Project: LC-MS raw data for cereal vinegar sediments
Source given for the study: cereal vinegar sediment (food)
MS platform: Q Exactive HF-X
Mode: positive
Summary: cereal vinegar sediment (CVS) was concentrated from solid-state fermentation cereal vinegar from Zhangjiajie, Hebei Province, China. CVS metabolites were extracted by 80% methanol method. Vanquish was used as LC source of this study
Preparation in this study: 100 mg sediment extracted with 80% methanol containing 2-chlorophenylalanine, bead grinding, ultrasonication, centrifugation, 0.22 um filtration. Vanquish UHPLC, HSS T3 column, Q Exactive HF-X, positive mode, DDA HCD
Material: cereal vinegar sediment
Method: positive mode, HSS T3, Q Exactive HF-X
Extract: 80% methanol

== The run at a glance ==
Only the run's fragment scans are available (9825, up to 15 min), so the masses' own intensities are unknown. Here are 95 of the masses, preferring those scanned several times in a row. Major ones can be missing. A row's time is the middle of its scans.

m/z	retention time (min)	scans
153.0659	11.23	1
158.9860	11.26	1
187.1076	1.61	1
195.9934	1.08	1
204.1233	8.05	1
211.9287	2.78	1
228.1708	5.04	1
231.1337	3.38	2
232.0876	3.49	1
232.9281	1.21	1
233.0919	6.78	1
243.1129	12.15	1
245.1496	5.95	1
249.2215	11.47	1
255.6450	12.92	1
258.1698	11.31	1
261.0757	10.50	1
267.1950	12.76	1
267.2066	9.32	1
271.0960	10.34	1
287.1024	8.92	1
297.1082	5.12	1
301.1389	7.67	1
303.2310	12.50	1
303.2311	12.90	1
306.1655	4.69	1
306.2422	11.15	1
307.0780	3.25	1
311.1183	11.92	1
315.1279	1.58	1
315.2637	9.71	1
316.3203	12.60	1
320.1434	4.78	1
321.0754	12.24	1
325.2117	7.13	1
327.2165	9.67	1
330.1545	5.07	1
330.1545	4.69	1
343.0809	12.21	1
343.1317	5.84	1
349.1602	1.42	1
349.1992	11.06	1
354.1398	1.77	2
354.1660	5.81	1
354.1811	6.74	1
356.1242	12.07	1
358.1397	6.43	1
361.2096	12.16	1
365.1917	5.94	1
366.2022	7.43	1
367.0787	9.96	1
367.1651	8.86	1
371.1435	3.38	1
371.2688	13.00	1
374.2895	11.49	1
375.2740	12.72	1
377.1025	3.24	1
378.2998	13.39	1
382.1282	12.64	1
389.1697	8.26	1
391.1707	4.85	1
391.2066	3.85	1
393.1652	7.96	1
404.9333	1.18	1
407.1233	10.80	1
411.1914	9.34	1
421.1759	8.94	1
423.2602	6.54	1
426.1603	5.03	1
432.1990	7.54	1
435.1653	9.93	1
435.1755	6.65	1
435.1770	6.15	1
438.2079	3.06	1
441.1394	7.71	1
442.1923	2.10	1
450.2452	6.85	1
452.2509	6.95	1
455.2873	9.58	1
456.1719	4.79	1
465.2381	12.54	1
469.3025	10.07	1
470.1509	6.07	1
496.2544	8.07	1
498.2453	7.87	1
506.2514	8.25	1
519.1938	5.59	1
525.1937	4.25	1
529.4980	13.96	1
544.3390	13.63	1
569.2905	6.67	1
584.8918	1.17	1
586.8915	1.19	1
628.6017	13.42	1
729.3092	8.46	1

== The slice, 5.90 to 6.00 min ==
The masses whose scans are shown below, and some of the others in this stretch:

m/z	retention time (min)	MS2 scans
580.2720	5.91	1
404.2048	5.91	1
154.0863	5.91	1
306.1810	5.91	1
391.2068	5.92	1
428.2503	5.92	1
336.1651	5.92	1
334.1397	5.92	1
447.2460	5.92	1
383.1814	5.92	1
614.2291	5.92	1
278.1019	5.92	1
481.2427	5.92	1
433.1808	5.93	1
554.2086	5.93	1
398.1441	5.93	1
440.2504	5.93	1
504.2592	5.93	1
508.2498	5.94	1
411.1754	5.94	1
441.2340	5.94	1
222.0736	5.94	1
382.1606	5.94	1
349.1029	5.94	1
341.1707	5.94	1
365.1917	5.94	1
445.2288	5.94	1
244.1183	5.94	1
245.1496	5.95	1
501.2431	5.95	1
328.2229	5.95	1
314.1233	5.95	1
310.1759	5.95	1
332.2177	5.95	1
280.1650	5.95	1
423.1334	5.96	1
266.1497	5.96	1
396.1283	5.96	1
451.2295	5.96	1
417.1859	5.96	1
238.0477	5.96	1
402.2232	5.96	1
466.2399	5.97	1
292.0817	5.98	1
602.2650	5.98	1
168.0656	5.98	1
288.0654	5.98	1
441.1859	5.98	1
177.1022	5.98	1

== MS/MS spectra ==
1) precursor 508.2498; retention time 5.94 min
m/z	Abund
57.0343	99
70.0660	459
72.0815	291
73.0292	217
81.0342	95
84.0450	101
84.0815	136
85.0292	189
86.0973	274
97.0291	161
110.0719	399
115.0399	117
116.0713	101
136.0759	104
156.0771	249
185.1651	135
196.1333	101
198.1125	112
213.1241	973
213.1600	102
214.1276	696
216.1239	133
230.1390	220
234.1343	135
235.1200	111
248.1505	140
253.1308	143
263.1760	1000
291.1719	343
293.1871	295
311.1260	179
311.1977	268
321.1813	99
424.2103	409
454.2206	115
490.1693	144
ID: Ion C21H38N3O11+, likely [M+H]+ of C21H37N3O11; structure open. This scan alone may not settle the call.
Fragment ions: 57.0343 C3H5O+ | 70.0660 C4H8N+ | 72.0815 C4H10N+ | 73.0292 C3H5O2+ | 81.0342 C5H5O+ | 84.0450 C4H6NO+ | 84.0815 C5H10N+ | 85.0292 C4H5O2+ | 86.0973 C5H12N+ | 97.0291 C5H5O2+ | 110.0719 C5H8N3+ | 115.0399 C5H7O3+ | 116.0713 C5H10NO2+ | 136.0759 C8H10NO+ | 156.0771 C6H10N3O2+ | 185.1651 C10H21N2O+ | 196.1333 C11H18NO2+ | 198.1125 C10H16NO3+ | 213.1241 C10H17N2O3+ | 213.1600 C11H21N2O2+ | 216.1239 C10H18NO4+ | 230.1390 C11H20NO4+ | 234.1343 C10H20NO5+ | 248.1505 C11H22NO5+ | 263.1760 C15H23N2O2+ | 293.1871 C16H25N2O3+ | 311.1977 C16H27N2O4+ | 424.2103 C20H30N3O7+ | 454.2206 C21H32N3O8+ (loss of 3 H2O)

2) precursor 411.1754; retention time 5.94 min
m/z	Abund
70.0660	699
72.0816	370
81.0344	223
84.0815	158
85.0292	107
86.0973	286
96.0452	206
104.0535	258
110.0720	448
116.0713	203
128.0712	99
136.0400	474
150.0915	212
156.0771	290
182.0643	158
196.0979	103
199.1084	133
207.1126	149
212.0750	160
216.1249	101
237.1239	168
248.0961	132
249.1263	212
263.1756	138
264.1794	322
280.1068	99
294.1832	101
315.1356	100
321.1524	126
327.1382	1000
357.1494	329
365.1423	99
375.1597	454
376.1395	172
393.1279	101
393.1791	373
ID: Precursor loses H2O + NH3 to 376.1395. By mass alone: 156.0771 C6H10N3O2+, 128.0712 C6H10NO2+, 116.0713 C5H10NO2+, 110.0720 C5H8N3+, 96.0452 C5H6NO+, 86.0973 C5H12N+, 85.0292 C4H5O2+, 84.0815 C5H10N+, 81.0344 C5H5O+, 72.0816 C4H10N+, 70.0660 C4H8N+. Possible markers: 110.0720 (histidine immonium), 86.0973 (leucine or isoleucine immonium), 84.0815 (lysine or pipecolate immonium).

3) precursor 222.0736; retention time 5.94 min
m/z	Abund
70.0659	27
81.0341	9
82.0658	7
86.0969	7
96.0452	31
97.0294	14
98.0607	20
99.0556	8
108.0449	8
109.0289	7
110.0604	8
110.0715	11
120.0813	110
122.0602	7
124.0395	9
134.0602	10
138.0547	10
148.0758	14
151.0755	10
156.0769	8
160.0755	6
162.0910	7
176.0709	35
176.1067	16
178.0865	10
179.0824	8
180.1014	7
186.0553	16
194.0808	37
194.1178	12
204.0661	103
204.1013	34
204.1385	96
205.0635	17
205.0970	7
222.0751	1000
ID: Ion formula C9H13NNaO4+; adduct and structure open. This ion alone may not settle the call.

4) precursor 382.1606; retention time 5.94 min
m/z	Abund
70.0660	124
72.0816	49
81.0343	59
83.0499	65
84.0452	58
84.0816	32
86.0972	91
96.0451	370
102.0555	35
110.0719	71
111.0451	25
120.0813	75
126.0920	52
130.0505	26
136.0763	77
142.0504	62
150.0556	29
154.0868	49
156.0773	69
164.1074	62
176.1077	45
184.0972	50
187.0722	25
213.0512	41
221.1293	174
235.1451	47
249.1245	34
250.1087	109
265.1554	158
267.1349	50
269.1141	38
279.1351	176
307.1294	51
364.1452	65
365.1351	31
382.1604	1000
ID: Ranked ion formulas (unconfirmed): C17H24N3O7+, score 0.85. If right, neutral C17H23N3O7, [M+H]+. Under C17H24N3O7+: assigned product ions: 365.1351 C17H21N2O7+, 307.1294 C15H19N2O5+, 279.1351 C14H19N2O4+, 269.1141 C12H17N2O5+, 267.1349 C13H19N2O4+, 265.1554 C14H21N2O3+, 250.1087 C13H16NO4+, 249.1245 C13H17N2O3+, 235.1451 C13H19N2O2+, 221.1293 C12H17N2O2+, 213.0512 C8H9N2O5+, 187.0722 C7H11N2O4+, 184.0972 C9H14NO3+, 176.1077 C11H14NO+, 164.1074 C10H14NO+, 156.0773 C6H10N3O2+, 154.0868 C8H12NO2+, 150.0556 C8H8NO2+, 142.0504 C6H8NO3+, 136.0763 C8H10NO+, 130.0505 C5H8NO3+, 126.0920 C7H12NO+, 120.0813 C8H10N+, 111.0451 C6H7O2+, 110.0719 C5H8N3+, 102.0555 C4H8NO2+, 96.0451 C5H6NO+, 86.0972 C5H12N+, 84.0816 C5H10N+, 84.0452 C4H6NO+, 83.0499 C5H7O+, 81.0343 C5H5O+, 72.0816 C4H10N+, 70.0660 C4H8N+. Precursor loses C2H5NO2 to 307.1294.

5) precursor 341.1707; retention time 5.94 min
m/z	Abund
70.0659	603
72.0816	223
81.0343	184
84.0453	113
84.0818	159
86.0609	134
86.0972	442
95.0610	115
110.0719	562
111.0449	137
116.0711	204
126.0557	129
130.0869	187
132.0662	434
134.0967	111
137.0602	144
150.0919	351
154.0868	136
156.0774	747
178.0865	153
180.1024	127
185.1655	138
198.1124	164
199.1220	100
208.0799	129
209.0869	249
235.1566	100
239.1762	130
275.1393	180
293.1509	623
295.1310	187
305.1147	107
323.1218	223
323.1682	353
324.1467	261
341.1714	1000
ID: Ion C16H25N2O6+, likely [M+H]+ of C16H24N2O6; structure open.
Fragment ions: 70.0659 C4H8N+ | 72.0816 C4H10N+ | 81.0343 C5H5O+ | 84.0453 C4H6NO+ | 84.0818 C5H10N+ | 86.0609 C4H8NO+ | 86.0972 C5H12N+ | 95.0610 C5H7N2+ | 111.0449 C6H7O2+ | 116.0711 C5H10NO2+ | 126.0557 C6H8NO2+ | 130.0869 C6H12NO2+ | 132.0662 C5H10NO3+ | 134.0967 C9H12N+ | 137.0602 C8H9O2+ | 150.0919 C9H12NO+ | 154.0868 C8H12NO2+ | 178.0865 C10H12NO2+ | 180.1024 C10H14NO2+ | 185.1655 C10H21N2O+ | 198.1124 C10H16NO3+ | 239.1762 C13H23N2O2+ | 275.1393 C15H19N2O3+ | 293.1509 C15H21N2O4+ (loss of CH4O2) | 295.1310 C14H19N2O5+ (loss of C2H6O) | 324.1467 C16H22NO6+ (loss of NH3) | 341.1714 C16H25N2O6+ (precursor)

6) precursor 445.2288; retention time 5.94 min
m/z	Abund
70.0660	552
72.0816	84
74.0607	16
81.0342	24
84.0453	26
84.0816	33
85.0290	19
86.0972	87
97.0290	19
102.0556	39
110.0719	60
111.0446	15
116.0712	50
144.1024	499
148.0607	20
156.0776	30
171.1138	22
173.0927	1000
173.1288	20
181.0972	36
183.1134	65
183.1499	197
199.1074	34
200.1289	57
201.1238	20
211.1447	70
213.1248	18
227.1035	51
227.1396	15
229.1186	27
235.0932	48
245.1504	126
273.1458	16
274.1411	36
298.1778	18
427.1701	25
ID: Ion C19H33N4O8+, likely [M+H]+ of C19H32N4O8; structure open. Likely class: Polypeptides. This scan alone may not settle the call.
Fragment ions: 70.0660 C4H8N+ | 72.0816 C4H10N+ | 86.0972 C5H12N+ | 110.0719 C5H8N3+ | 116.0712 C5H10NO2+ | 144.1024 C7H14NO2+ | 173.0927 C7H13N2O3+ | 183.1134 C9H15N2O2+ | 183.1499 C10H19N2O+ | 200.1289 C10H18NO3+ | 211.1447 C11H19N2O2+ | 227.1035 C10H15N2O4+ | 235.0932 C8H15N2O6+ | 245.1504 C11H21N2O4+

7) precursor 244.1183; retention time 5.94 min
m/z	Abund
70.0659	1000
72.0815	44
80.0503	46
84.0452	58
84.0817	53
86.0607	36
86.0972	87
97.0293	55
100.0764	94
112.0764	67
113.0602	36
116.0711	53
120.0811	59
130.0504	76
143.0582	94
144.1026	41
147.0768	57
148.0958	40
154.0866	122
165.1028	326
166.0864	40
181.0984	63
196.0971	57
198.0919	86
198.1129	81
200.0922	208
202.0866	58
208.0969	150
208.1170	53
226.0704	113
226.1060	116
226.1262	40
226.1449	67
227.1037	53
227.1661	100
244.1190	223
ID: Best ion formula, uncertain: C11H18NO5+. This scan alone may not settle the call.
Fragment ions: 70.0659 C4H8N+ | 72.0815 C4H10N+ | 80.0503 C5H6N+ | 84.0452 C4H6NO+ | 84.0817 C5H10N+ | 86.0972 C5H12N+ | 97.0293 C5H5O2+ | 100.0764 C5H10NO+ | 112.0764 C6H10NO+ | 116.0711 C5H10NO2+ | 120.0811 C8H10N+ | 130.0504 C5H8NO3+ | 144.1026 C7H14NO2+ | 154.0866 C8H12NO2+ (loss of C3H6O3) | 166.0864 C9H12NO2+ (loss of C2H6O3) | 196.0971 C10H14NO3+ (loss of CH4O2) | 198.1129 C10H16NO3+ (loss of CH2O2) | 200.0922 C9H14NO4+ (loss of C2H4O) | 208.0969 C11H14NO3+ (loss of 2 H2O) | 244.1190 C11H18NO5+ (precursor)

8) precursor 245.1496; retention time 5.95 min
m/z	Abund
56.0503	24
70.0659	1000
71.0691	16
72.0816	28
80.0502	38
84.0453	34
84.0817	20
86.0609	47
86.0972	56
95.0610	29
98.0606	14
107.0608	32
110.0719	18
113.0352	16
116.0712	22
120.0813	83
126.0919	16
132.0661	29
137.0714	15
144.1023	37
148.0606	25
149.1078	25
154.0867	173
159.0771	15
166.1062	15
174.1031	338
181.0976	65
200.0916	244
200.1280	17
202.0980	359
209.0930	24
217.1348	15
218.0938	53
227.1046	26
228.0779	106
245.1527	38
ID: Best ion formula, uncertain: C11H21N2O4+. Likely class: Carboxylic acids and derivatives.
Fragment ions: 70.0659 C4H8N+ | 86.0609 C4H8NO+ | 86.0972 C5H12N+ | 120.0813 C8H10N+ | 154.0867 C8H12NO2+ (loss of C3H9NO2) | 181.0976 C9H13N2O2+ | 245.1527 C11H21N2O4+ (precursor)

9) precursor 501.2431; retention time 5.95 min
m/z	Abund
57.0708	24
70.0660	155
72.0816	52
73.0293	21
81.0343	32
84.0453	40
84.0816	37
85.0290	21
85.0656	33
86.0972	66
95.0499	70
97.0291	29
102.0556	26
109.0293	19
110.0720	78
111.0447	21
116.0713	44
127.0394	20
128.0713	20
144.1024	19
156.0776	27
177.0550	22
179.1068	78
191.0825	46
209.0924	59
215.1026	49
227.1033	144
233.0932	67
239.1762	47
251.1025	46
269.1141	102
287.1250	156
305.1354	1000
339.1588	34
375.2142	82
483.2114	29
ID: By mass alone: 110.0720 C5H8N3+, 95.0499 C6H7O+, 86.0972 C5H12N+, 72.0816 C4H10N+, 70.0660 C4H8N+. Possible markers: 70.0660 (proline immonium).

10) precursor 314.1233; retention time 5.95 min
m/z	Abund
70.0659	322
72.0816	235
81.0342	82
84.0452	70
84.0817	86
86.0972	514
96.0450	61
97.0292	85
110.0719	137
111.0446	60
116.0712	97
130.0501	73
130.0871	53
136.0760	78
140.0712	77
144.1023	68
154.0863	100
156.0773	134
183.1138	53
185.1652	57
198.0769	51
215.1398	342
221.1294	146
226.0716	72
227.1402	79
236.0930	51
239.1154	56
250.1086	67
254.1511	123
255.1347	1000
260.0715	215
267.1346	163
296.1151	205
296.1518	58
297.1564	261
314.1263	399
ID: Best ion formula, uncertain: C14H20NO7+. This ion alone may not settle the call.

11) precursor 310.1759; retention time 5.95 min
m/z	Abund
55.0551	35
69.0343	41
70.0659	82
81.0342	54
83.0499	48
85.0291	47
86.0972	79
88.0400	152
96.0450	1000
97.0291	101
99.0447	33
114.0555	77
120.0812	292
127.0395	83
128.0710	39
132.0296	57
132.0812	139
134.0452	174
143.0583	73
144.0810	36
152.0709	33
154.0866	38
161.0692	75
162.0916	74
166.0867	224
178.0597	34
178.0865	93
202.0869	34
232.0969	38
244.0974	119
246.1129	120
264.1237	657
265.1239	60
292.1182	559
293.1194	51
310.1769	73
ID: Tentatively Pro-Pro-Pro, O=C(O)C1CCCN1C(=O)C1CCCN1C(=O)C1CCCN1 or a related isomer (C15H23N3O4, [M+H]+).
Fragment ions: 69.0343 C4H5O+ | 70.0659 C4H8N+ | 81.0342 C5H5O+ | 83.0499 C5H7O+ | 85.0291 C4H5O2+ | 86.0972 C5H12N+ | 88.0400 C3H6NO2+ | 96.0450 C5H6NO+ | 97.0291 C5H5O2+ | 114.0555 C5H8NO2+ | 120.0812 C8H10N+ | 127.0395 C6H7O3+ | 132.0296 C4H6NO4+ | 132.0812 C9H10N+ | 134.0452 C4H8NO4+ | 162.0916 C10H12NO+ | 166.0867 C9H12NO2+ | 178.0865 C10H12NO2+ | 246.1129 C14H16NO3+ | 264.1237 C14H18NO4+ (loss of CH6N2) | 310.1769 C15H24N3O4+ (precursor)

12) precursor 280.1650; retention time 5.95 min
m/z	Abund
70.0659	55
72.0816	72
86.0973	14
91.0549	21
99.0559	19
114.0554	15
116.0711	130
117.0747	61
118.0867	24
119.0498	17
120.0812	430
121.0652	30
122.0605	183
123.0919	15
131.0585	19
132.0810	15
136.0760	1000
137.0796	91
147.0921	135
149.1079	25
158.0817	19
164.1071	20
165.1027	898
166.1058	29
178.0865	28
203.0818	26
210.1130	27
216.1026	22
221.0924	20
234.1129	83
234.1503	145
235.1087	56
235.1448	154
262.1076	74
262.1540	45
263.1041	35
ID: Ion C14H22N3O3+, likely [M+H]+ of C14H21N3O3; structure open.
Fragment ions: 70.0659 C4H8N+ | 72.0816 C4H10N+ | 116.0711 C5H10NO2+ | 120.0812 C8H10N+ | 122.0605 C7H8NO+ | 136.0760 C8H10NO+ | 147.0921 C9H11N2+ | 165.1027 C9H13N2O+ | 234.1129 C13H16NO3+ (loss of CH6N2) | 235.1087 C12H15N2O3+ (loss of C2H7N) | 235.1448 C13H19N2O2+ (loss of CH3NO)

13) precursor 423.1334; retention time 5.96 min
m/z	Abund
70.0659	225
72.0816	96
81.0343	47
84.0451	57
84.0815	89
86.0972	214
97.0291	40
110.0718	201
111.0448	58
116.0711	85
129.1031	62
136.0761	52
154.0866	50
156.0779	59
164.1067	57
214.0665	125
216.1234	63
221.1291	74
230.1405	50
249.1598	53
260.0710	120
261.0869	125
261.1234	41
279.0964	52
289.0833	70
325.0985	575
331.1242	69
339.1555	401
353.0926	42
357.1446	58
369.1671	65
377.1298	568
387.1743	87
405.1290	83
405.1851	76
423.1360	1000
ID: Ranked ion formulas (unconfirmed): C18H23N4O6S+, score 0.58. If right, neutral C18H22N4O6S, [M+H]+. Under C18H23N4O6S+: assigned product ions: 377.1298 C17H21N4O4S+, 353.0926 C14H17N4O5S+, 331.1242 C16H19N4O2S+, 325.0985 C13H17N4O4S+, 289.0833 C14H13N2O5+, 279.0964 C17H15N2S+, 221.1291 C12H17N2O2+, 216.1234 C10H18NO4+, 156.0779 C6H10N3O2+, 154.0866 C8H12NO2+, 136.0761 C8H10NO+, 129.1031 C6H13N2O+, 116.0711 C5H10NO2+, 111.0448 C6H7O2+, 110.0718 C5H8N3+, 97.0291 C5H5O2+, 86.0972 C5H12N+, 84.0815 C5H10N+, 84.0451 C4H6NO+, 81.0343 C5H5O+, 72.0816 C4H10N+, 70.0659 C4H8N+. Precursor loses CH2O2 to 377.1298.

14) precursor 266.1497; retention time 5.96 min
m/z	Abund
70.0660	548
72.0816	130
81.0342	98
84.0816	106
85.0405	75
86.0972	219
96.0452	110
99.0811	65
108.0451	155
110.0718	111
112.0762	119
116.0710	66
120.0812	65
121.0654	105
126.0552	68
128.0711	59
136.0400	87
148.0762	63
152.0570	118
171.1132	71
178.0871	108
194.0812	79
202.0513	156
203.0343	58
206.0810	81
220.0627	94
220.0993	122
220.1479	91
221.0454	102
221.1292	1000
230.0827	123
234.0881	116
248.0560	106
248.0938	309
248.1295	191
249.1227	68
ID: Precursor loses CH3NO to 221.1292. By mass alone: 128.0711 C6H10NO2+, 126.0552 C6H8NO2+, 121.0654 C8H9O+, 120.0812 C8H10N+, 116.0710 C5H10NO2+, 112.0762 C6H10NO+, 110.0718 C5H8N3+, 108.0451 C6H6NO+, 99.0811 C6H11O+, 96.0452 C5H6NO+, 86.0972 C5H12N+, 85.0405 C3H5N2O+, 84.0816 C5H10N+, 81.0342 C5H5O+, 72.0816 C4H10N+, 70.0660 C4H8N+. Possible markers: 86.0972 (leucine or isoleucine immonium), 70.0660 (proline immonium).

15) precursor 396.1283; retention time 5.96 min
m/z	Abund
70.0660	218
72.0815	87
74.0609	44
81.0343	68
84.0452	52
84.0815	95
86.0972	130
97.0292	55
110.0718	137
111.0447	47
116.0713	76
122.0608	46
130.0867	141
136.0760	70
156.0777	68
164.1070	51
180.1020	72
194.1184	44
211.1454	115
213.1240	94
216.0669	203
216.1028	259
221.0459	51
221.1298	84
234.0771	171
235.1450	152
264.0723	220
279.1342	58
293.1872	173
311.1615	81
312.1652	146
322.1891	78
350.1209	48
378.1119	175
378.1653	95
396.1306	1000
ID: Precursor loses C6H10O5 to 234.0771, C6H12O6 to 216.0669. By mass alone: 156.0777 C6H10N3O2+, 136.0760 C8H10NO+, 130.0867 C6H12NO2+, 122.0608 C7H8NO+, 116.0713 C5H10NO2+, 111.0447 C6H7O2+, 110.0718 C5H8N3+, 97.0292 C5H5O2+, 86.0972 C5H12N+, 84.0815 C5H10N+, 84.0452 C4H6NO+, 81.0343 C5H5O+, 74.0609 C3H8NO+, 72.0815 C4H10N+, 70.0660 C4H8N+. Possible markers: 136.0760 (tyrosine immonium), 110.0718 (histidine immonium), 86.0972 (leucine or isoleucine immonium).

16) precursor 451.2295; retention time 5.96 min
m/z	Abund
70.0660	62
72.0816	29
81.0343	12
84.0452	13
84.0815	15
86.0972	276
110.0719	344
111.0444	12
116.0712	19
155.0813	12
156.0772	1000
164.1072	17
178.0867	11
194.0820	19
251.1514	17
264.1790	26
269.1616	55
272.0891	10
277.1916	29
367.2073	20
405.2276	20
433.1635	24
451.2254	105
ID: Best ion formula, uncertain: C20H31N6O6+. Likely class: Polypeptides.
Fragment ions: 70.0660 C4H8N+ | 86.0972 C5H12N+ | 110.0719 C5H8N3+ | 156.0772 C6H10N3O2+ | 269.1616 C12H21N4O3+

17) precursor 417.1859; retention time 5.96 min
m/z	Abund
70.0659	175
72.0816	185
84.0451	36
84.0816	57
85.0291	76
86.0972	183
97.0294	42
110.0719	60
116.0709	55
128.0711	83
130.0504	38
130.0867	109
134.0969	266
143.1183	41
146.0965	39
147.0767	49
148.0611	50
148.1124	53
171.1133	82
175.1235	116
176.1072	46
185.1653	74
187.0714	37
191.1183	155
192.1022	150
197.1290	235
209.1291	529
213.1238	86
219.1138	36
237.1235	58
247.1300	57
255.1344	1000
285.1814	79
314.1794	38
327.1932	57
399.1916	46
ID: Ranked ion formulas (unconfirmed): C18H29N2O9+, score 0.25. Precursor loses C6H10O5 to 255.1344. By mass alone: 148.1124 C10H14N+, 134.0969 C9H12N+, 130.0867 C6H12NO2+, 128.0711 C6H10NO2+, 116.0709 C5H10NO2+, 110.0719 C5H8N3+, 86.0972 C5H12N+, 85.0291 C4H5O2+, 84.0816 C5H10N+, 72.0816 C4H10N+, 70.0659 C4H8N+. Possible markers: 86.0972 (leucine or isoleucine immonium), 70.0659 (proline immonium).

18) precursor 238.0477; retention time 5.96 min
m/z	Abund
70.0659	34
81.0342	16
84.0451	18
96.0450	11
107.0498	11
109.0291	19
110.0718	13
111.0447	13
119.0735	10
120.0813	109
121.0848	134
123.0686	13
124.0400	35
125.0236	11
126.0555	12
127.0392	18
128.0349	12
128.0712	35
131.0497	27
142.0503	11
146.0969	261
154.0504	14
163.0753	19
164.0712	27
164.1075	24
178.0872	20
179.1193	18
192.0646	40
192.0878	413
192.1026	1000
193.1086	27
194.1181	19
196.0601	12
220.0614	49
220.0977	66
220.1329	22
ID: No annotation.

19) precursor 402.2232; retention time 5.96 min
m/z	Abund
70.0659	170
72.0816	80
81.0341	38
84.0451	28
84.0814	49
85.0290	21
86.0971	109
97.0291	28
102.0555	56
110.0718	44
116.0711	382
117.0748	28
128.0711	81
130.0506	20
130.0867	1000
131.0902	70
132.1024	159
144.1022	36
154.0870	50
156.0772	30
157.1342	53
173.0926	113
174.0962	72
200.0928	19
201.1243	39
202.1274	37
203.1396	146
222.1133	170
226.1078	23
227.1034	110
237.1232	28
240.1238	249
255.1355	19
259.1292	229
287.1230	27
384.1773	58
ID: Ranked ion formulas (unconfirmed): C18H32N3O7+, score 0.56. If right, neutral C18H31N3O7, [M+H]+. Under C18H32N3O7+: assigned product ions: 259.1292 C11H19N2O5+, 240.1238 C12H18NO4+, 227.1034 C10H15N2O4+, 222.1133 C12H16NO3+, 203.1396 C9H19N2O3+, 173.0926 C7H13N2O3+, 157.1342 C8H17N2O+, 154.0870 C8H12NO2+, 132.1024 C6H14NO2+, 130.0867 C6H12NO2+, 128.0711 C6H10NO2+, 116.0711 C5H10NO2+, 110.0718 C5H8N3+, 102.0555 C4H8NO2+, 86.0971 C5H12N+, 84.0814 C5H10N+, 72.0816 C4H10N+, 70.0659 C4H8N+.

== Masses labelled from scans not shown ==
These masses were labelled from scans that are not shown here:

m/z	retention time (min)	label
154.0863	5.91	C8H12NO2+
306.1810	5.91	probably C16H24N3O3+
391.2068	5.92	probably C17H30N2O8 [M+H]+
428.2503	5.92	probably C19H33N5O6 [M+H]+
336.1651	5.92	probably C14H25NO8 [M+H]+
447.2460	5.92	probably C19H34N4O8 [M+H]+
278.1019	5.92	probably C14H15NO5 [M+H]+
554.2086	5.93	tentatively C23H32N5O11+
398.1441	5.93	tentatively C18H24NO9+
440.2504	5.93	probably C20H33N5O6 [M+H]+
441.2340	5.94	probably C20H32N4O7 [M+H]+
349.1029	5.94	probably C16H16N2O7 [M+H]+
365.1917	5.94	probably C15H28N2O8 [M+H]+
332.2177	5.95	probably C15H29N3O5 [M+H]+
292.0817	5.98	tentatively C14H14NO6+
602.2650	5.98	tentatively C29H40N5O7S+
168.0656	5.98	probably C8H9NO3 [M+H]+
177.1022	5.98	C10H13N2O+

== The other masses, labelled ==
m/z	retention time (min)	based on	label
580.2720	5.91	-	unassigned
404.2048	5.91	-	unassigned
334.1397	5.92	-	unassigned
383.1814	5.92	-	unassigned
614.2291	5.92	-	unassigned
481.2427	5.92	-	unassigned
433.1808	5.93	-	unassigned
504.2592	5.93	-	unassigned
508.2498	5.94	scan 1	probably C21H37N3O11 [M+H]+
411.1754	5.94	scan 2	unassigned
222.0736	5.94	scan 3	probably C9H13NNaO4+
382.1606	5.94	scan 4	unassigned
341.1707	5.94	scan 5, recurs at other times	probably C16H24N2O6 [M+H]+ (perhaps background, or a peak's tail)
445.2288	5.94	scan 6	probably C19H32N4O8 [M+H]+
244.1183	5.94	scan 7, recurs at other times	tentatively C11H18NO5+ (perhaps background, or a peak's tail)
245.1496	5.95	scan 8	tentatively C11H21N2O4+
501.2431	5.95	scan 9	unassigned
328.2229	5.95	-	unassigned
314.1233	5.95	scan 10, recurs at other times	tentatively C14H20NO7+ (perhaps background, or a peak's tail)
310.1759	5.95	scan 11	tentatively Pro-Pro-Pro or an isomer, C15H23N3O4 [M+H]+
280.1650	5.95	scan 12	probably C14H21N3O3 [M+H]+
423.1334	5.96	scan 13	unassigned
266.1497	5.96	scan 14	unassigned
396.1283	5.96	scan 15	unassigned
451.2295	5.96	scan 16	tentatively C20H31N6O6+
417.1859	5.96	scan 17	unassigned
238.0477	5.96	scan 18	unassigned
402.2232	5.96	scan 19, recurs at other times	unassigned (perhaps background, or a peak's tail)
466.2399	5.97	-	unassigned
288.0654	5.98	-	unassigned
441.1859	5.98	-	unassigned